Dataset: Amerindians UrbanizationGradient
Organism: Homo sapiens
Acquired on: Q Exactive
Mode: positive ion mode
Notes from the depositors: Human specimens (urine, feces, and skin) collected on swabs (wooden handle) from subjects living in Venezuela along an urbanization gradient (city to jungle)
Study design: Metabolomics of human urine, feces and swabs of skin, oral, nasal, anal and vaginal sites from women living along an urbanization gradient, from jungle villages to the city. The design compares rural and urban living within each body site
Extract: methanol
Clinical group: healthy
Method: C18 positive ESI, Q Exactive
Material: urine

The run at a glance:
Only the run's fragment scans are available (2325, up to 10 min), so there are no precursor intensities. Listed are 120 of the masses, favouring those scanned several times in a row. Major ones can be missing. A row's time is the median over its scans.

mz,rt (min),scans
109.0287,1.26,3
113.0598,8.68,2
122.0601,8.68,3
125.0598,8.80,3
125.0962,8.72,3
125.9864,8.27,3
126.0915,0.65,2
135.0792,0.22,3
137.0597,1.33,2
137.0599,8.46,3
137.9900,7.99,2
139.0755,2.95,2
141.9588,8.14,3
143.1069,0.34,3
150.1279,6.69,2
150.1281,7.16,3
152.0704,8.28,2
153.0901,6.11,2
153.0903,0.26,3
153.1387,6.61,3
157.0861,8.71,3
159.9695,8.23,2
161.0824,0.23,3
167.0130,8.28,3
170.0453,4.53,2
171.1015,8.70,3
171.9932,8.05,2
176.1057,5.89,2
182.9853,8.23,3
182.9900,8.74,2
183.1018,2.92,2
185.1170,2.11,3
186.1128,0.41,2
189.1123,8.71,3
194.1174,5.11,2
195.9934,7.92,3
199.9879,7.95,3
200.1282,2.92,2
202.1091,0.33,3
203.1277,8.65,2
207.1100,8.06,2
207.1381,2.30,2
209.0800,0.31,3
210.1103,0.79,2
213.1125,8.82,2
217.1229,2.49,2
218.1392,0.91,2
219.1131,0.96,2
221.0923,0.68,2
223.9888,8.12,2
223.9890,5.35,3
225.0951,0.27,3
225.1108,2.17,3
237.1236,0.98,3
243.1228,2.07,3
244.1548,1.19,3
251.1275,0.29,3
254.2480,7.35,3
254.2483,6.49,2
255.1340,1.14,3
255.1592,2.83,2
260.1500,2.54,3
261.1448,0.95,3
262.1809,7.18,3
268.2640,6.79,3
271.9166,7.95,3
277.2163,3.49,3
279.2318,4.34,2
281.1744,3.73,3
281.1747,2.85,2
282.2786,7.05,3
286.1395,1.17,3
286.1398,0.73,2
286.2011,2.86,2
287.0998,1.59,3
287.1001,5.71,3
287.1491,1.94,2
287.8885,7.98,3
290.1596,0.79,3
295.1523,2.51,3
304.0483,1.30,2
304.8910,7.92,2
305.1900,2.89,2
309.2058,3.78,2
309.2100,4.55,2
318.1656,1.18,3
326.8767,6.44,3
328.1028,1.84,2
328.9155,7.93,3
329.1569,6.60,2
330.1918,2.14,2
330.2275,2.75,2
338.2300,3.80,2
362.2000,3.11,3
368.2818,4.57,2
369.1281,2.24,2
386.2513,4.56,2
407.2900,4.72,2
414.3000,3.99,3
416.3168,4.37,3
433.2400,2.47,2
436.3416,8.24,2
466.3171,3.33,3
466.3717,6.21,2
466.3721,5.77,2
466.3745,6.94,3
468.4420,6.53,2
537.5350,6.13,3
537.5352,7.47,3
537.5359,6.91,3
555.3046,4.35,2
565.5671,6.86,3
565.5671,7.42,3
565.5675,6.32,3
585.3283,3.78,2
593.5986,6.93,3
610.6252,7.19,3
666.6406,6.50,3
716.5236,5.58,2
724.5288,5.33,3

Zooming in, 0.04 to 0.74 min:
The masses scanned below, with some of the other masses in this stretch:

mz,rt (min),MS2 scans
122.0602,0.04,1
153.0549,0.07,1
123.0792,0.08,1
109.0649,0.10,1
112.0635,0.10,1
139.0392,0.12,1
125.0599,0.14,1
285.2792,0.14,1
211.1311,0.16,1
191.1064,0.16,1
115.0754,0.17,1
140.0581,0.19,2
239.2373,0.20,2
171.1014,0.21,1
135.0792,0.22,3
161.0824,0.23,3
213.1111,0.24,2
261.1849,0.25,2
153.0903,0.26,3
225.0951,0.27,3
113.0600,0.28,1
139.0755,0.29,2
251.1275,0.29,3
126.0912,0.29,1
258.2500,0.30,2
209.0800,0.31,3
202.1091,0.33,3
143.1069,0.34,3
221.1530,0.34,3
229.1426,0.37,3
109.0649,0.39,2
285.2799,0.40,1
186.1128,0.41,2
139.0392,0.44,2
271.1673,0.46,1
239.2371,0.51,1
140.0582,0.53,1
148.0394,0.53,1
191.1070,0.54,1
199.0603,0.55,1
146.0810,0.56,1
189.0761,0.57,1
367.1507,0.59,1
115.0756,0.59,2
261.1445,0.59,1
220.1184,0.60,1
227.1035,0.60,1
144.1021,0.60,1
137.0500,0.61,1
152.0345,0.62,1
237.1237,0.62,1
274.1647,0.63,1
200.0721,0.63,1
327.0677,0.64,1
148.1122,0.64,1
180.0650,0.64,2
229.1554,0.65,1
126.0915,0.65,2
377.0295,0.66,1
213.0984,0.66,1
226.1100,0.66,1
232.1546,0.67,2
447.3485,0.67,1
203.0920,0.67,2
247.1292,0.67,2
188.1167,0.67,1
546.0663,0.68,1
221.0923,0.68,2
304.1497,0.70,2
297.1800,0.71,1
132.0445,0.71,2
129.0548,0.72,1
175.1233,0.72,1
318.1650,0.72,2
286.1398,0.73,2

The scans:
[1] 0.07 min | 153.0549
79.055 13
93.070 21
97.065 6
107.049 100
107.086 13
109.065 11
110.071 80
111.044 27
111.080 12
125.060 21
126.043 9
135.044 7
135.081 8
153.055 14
Neutral losses: CO to 125.060, C2H2O to 111.044, CH2O2 to 107.049, C2H2O3 to 79.055. Assigned ions: 135.044 C8H7O2+, 125.060 C7H9O2+, 111.044 C6H7O2+, 109.065 C7H9O+, 107.049 C7H7O+, 79.055 C6H7+. Ion C8H9O3+, likely [M+H]+ of C8H8O3; structure open.
Possible structures for C8H8O3 [M+H]+ (probability): 4-hydroxyphenylacetic acid, O=C(O)Cc1ccc(O)cc1 6% | 3-Hydroxyphenylacetic acid, O=C(O)Cc1cccc(O)c1 6% | 2,4'-dihydroxyacetophenone, O=C(CO)c1ccc(O)cc1 4% | not listed 84%

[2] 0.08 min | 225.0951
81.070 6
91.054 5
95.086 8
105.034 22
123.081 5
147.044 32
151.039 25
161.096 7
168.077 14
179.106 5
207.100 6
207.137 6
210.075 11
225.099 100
Fragments with one fitting formula: 95.086 C7H11+, 91.054 C7H7+, 81.070 C6H9+. Often a marker: 91.054 (benzyl or tropylium); isomers are possible.

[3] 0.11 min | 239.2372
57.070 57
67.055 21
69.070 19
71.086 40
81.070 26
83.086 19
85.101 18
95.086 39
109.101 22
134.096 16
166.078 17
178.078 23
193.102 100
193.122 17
Peaks explained: 95.086 C7H11+, 81.070 C6H9+, 71.086 C5H11+, 57.070 C4H9+. The ion is C16H31O+.

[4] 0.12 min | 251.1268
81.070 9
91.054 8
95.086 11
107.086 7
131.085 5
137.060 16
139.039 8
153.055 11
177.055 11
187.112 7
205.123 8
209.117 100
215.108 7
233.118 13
Likely magnesium adduct ion: MgC14H17N3+.

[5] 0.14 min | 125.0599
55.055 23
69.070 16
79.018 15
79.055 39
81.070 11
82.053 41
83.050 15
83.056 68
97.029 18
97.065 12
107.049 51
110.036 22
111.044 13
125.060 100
Neutral losses: H2O to 107.049, C2H4 to 97.029, C2H2O to 83.050, CH2O2 to 79.055. Fragment formulas: 107.049 C7H7O+, 79.055 C6H7+, 55.055 C4H7+. Ion C7H9O2+, likely [M+H]+ of C7H8O2; structure open.
Possible structures for C7H8O2 [M+H]+ (probability): Methylhydroquinone, Cc1cc(O)ccc1O 11% | Guaiacol, COc1ccccc1O 11% | Gastrodigenin, OCc1ccc(O)cc1 7% | 3-methylcatechol, Cc1cccc(O)c1O 7% | 4-Methylcatechol, Cc1ccc(O)c(O)c1 7% | not listed 57%

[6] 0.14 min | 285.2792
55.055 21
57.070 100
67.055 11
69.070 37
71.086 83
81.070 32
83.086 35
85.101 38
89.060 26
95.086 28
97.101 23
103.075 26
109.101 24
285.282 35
Fragment formulas: 85.101 C6H13+, 83.086 C6H11+, 81.070 C6H9+, 71.086 C5H11+, 69.070 C5H9+, 57.070 C4H9+. [M+H]+ of C18H36O2; probably stearic acid, CCCCCCCCCCCCCCCCCC(=O)O or a near isomer. Class: Fatty Acyls.
Possible structures for C18H36O2 [M+H]+ (probability): stearic acid, CCCCCCCCCCCCCCCCCC(=O)O 28% | ethyl hexadecanoate, CCCCCCCCCCCCCCCC(=O)OCC 6% | not listed 66%

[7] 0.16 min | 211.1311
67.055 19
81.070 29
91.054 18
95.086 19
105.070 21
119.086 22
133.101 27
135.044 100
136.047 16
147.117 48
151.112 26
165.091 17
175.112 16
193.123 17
Fragments with one fitting formula: 147.117 C11H15+, 133.101 C10H13+, 119.086 C9H11+, 95.086 C7H11+, 91.054 C7H7+. Often a marker: 91.054 (benzyl or tropylium); isomers are possible.

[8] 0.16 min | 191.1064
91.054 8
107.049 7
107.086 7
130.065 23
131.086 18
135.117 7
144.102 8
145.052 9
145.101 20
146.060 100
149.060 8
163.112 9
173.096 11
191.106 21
Neutral losses: H2O to 173.096, CH2O2 to 145.101, C2H4O2 to 131.086. Fragments: 173.096 C12H13O+, 163.112 C11H15O+, 145.101 C11H13+, 131.086 C10H11+. The ion is C12H15O2+. Much of the strong signal is not assigned to this ion.

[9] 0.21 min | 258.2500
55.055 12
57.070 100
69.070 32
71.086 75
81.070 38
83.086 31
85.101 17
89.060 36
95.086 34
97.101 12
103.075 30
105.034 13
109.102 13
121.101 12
Fragments with one fitting formula: 57.070 C4H9+, 55.055 C4H7+.

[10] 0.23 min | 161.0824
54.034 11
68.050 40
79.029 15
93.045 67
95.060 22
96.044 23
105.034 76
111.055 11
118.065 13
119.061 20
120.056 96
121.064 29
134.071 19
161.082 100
Neutral losses: HCN to 134.071. Peaks explained: 120.056 C6H6N3+, 95.060 C5H7N2+, 93.045 C5H5N2+, 68.050 C4H6N+. Tentative composition C8H9N4+.

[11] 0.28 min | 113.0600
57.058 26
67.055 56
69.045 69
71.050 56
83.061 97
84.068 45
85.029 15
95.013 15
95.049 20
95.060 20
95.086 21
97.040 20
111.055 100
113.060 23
Neutral losses: H2O to 95.049, C2H4 to 85.029, C2H2O to 71.050, CH2O2 to 67.055. Fragments: 95.049 C6H7O+, 71.050 C4H7O+, 67.055 C5H7+. Ion C6H9O2+, likely [M+H]+ of C6H8O2; structure open. Much of the strong signal is not assigned to this ion.

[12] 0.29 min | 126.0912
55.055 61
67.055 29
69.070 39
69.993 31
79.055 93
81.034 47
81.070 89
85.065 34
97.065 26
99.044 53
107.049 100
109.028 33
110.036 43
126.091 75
Neutral losses: CH3NO to 81.070, C2H7N to 81.034. Fragments: 81.070 C6H9+, 79.055 C6H7+, 55.055 C4H7+. The ion is C7H12NO+.

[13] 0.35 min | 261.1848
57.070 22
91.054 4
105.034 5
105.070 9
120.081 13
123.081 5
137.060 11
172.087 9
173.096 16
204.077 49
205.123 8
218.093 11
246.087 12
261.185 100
Neutral losses: C4H8 to 205.123. Fragments with one fitting formula: 105.070 C8H9+, 91.054 C7H7+, 57.070 C4H9+.

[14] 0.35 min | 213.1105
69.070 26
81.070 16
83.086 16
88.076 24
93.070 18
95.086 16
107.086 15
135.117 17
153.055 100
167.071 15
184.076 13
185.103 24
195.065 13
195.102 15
Tentative composition C9H18NaO4+. This spectrum alone may not be enough to confirm it. Much of the strong signal is not assigned to this ion.

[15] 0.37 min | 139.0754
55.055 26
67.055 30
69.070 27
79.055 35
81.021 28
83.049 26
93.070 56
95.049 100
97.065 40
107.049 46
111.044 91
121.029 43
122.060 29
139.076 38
Neutral losses: C2H4 to 111.044, CH4O to 107.049, C2H2O to 97.065, CH2O2 to 93.070. Peaks explained: 111.044 C6H7O2+, 95.049 C6H7O+, 93.070 C7H9+. Ion C8H11O2+, likely [M+H]+ of C8H10O2; structure open.

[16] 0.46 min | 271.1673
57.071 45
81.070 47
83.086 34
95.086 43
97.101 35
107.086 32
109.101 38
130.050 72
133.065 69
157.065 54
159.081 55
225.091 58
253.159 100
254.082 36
Peaks explained: 253.159 C18H21O+, 133.065 C9H9O+. Tentative composition C18H23O2+.

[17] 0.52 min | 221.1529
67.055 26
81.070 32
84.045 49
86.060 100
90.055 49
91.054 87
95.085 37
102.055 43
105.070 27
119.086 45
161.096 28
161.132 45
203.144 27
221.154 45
Neutral losses: C2H4O2 to 161.132. Fragment formulas: 161.132 C12H17+, 119.086 C9H11+, 95.085 C7H11+, 91.054 C7H7+. The ion is C14H21O2+.

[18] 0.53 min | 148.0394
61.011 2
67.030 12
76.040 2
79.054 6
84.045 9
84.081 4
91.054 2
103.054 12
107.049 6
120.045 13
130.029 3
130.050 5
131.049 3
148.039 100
Neutral losses: H2O to 130.029, CO to 120.045. Ion C8H6NO2+, likely [M+H]+ of C8H5NO2; structure open.

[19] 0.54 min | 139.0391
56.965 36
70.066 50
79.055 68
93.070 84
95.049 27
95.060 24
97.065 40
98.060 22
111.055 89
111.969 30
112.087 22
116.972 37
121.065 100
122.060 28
Neutral losses: CO2 to 95.049. Fragments with one fitting formula: 79.055 C6H7+.

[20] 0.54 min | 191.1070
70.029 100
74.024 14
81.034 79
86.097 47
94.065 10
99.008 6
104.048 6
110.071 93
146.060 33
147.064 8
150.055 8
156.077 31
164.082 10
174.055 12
Fragments with one fitting formula: 86.097 C5H12N+, 81.034 C5H5O+. Often a marker: 86.097 (leucine or isoleucine immonium); isomers are possible.

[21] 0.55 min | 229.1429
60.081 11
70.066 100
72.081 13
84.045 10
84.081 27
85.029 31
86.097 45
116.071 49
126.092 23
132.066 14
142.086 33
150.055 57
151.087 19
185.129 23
Fragments with one fitting formula: 86.097 C5H12N+, 85.029 C4H5O2+, 84.081 C5H10N+, 72.081 C4H10N+, 70.066 C4H8N+. Often a marker: 86.097 (leucine or isoleucine immonium), 85.029 (the acylcarnitine marker), 84.081 (lysine or pipecolate immonium); isomers are possible.

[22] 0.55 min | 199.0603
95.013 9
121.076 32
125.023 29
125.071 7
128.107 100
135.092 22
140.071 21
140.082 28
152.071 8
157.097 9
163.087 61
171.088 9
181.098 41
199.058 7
The ion is C9H11O5+. A better scan would help confirm this. Much of the strong signal is not assigned to this ion.

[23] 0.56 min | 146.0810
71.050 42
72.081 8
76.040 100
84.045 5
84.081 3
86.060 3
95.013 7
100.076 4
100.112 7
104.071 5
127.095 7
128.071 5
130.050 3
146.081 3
Neutral losses: C2H5NO2 to 71.050. Fragments: 128.071 C6H10NO2+, 104.071 C4H10NO2+, 84.045 C4H6NO+, 76.040 C2H6NO2+, 72.081 C4H10N+, 71.050 C4H7O+. [M+H]+ of C6H11NO3; best candidate, uncertain: N-Isobutyrylglycine, CC(C)C(=O)NCC(=O)O. Class: Carboxylic acids and derivatives.
Possible structures for C6H11NO3 [M+H]+ (probability): N-Isobutyrylglycine, CC(C)C(=O)NCC(=O)O 65% | N-butyrylglycine, CCCC(=O)NCC(=O)O 11% | not listed 24%

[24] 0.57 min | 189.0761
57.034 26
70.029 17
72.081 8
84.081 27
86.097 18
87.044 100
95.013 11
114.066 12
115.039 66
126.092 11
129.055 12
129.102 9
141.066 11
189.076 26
Neutral losses: C2H4O2 to 129.055, C5H8O4 to 57.034. Fragments with one fitting formula: 115.039 C5H7O3+, 87.044 C4H7O2+, 84.081 C5H10N+, 70.029 C3H4NO+, 57.034 C3H5O+. Often a marker: 84.081 (lysine or pipecolate immonium); isomers are possible.

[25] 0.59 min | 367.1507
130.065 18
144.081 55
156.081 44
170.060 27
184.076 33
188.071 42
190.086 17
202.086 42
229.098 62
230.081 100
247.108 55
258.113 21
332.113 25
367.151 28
Neutral losses: H2O + NH3 to 332.113. Fragments with one fitting formula: 156.081 C11H10N+, 144.081 C10H10N+, 130.065 C9H8N+. Often a marker: 130.065 (indole methylene); isomers are possible. Ranked ion formulas (unconfirmed): C17H23N2O7+, score 0.82. If right, neutral C17H22N2O7, [M+H]+.

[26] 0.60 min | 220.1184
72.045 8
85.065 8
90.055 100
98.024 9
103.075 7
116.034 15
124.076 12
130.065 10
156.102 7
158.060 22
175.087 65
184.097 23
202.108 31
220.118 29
[M+H]+ of C9H17NO5: pantothenic acid, CC(C)(CO)C(O)C(=O)NCCC(=O)O.
Possible structures for C9H17NO5 [M+H]+ (probability): pantothenic acid, CC(C)(CO)C(O)C(=O)NCCC(=O)O 95% | not listed 5%

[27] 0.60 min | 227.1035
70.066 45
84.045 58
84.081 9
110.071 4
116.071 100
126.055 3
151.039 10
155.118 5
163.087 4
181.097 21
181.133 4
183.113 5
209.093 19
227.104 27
Fragment formulas: 116.071 C5H10NO2+, 84.045 C4H6NO+. Putatively PyroGlu-Pro (C10H14N2O4, [M+H]+): O=C1CCC(C(=O)N2CCCC2C(=O)O)N1. Compound class: Organic acids and derivatives > Carboxylic acids and derivatives.

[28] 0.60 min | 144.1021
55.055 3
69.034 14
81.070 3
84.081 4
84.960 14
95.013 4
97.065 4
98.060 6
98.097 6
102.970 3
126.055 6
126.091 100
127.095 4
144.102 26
Peaks explained: 126.091 C7H12NO+, 98.097 C6H12N+, 98.060 C5H8NO+, 84.081 C5H10N+, 69.034 C4H5O+. The ion is C7H14NO2+.

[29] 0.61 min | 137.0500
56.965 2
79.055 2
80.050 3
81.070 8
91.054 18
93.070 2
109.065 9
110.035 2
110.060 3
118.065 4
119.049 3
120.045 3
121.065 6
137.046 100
Unknown.

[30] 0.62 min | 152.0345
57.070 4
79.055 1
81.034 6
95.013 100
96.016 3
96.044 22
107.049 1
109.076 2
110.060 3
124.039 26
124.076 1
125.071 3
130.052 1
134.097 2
The ion is C7H6NO3+.

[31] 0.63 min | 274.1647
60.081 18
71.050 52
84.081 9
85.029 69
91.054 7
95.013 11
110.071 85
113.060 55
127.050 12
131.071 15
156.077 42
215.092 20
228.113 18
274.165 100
Fragments: 215.092 C10H15O5+, 113.060 C6H9O2+, 85.029 C4H5O2+, 71.050 C4H7O+. Lipid: CAR 6:1;O (C13H23NO5, [M+H]+).

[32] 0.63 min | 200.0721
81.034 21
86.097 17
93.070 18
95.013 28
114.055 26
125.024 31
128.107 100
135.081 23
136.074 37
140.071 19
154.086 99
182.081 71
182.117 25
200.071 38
Tentative composition C7H15NNaO2S+. This ion alone may not settle the call.

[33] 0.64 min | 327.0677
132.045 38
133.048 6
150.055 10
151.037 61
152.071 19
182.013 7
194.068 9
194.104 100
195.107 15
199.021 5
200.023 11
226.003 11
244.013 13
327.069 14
Neutral losses: C6H8O6 to 151.037. The ion is C12H16NaO9+. A better scan would help confirm this. Much of the strong signal is not assigned to this ion.

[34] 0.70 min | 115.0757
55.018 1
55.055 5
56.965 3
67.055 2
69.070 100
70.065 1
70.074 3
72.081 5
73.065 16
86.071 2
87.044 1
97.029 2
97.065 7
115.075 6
Ion C6H11O2+, likely [M+H]+ of C6H10O2; structure open. Class: Lactones.

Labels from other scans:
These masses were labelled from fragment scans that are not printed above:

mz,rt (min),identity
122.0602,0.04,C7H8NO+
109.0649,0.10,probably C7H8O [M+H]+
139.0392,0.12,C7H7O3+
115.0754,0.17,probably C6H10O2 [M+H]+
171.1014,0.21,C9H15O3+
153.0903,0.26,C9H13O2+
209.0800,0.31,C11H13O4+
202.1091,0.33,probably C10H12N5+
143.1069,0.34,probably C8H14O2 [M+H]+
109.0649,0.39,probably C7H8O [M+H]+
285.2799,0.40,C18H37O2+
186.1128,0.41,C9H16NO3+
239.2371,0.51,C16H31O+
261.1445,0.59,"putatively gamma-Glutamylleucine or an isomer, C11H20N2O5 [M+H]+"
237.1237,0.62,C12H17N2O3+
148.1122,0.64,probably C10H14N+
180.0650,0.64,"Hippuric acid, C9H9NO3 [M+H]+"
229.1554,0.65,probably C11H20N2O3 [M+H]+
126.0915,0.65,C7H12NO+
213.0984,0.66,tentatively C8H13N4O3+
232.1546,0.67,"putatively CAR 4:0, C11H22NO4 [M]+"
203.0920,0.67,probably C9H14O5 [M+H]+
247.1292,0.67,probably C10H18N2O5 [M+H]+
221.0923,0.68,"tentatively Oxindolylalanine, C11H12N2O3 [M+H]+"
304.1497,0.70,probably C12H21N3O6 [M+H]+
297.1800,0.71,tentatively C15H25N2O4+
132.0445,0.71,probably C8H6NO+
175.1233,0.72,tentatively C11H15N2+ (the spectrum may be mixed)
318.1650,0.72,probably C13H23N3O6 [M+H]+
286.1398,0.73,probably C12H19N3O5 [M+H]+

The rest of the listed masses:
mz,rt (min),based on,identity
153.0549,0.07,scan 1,probably C8H8O3 [M+H]+
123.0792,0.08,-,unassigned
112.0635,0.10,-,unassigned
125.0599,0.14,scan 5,probably C7H8O2 [M+H]+
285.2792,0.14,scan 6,"likely stearic acid or an isomer, C18H36O2 [M+H]+"
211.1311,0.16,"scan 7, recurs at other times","unassigned (perhaps background, or a peak's tail)"
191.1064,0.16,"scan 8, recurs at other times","probably C12H15O2+ (the spectrum may be mixed) (perhaps background, or a peak's tail)"
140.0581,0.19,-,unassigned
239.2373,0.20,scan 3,C16H31O+
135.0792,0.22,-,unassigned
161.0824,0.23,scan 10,tentatively C8H9N4+
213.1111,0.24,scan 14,tentatively C9H18NaO4+ (the spectrum may be mixed)
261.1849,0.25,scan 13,unassigned
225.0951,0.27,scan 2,unassigned
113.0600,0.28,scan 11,probably C6H8O2 [M+H]+ (the spectrum may be mixed)
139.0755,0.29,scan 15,probably C8H10O2 [M+H]+
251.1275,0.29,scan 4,probably a magnesium adduct ion
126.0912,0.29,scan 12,C7H12NO+
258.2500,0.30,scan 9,unassigned
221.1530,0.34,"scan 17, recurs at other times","C14H21O2+ (perhaps background, or a peak's tail)"
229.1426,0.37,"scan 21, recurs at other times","unassigned (perhaps background, or a peak's tail)"
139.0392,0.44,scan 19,unassigned
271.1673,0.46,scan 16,tentatively C18H23O2+
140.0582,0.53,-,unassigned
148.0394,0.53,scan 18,probably C8H5NO2 [M+H]+
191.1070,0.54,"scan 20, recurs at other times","unassigned (perhaps background, or a peak's tail)"
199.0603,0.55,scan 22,probably C9H11O5+ (the spectrum may be mixed)
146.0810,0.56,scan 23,"tentatively N-Isobutyrylglycine, C6H11NO3 [M+H]+"
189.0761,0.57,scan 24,unassigned
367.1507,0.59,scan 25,unassigned
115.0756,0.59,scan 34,probably C6H10O2 [M+H]+
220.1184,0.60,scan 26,"pantothenic acid, C9H17NO5 [M+H]+"
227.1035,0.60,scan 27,"putatively PyroGlu-Pro, C10H14N2O4 [M+H]+"
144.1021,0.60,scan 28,C7H14NO2+
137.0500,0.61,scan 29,unassigned
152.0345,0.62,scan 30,C7H6NO3+
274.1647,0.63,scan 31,"CAR 6:1;O, C13H23NO5 [M+H]+"
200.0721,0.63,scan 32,tentatively C7H15NNaO2S+
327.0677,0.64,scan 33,probably C12H16NaO9+ (the spectrum may be mixed)
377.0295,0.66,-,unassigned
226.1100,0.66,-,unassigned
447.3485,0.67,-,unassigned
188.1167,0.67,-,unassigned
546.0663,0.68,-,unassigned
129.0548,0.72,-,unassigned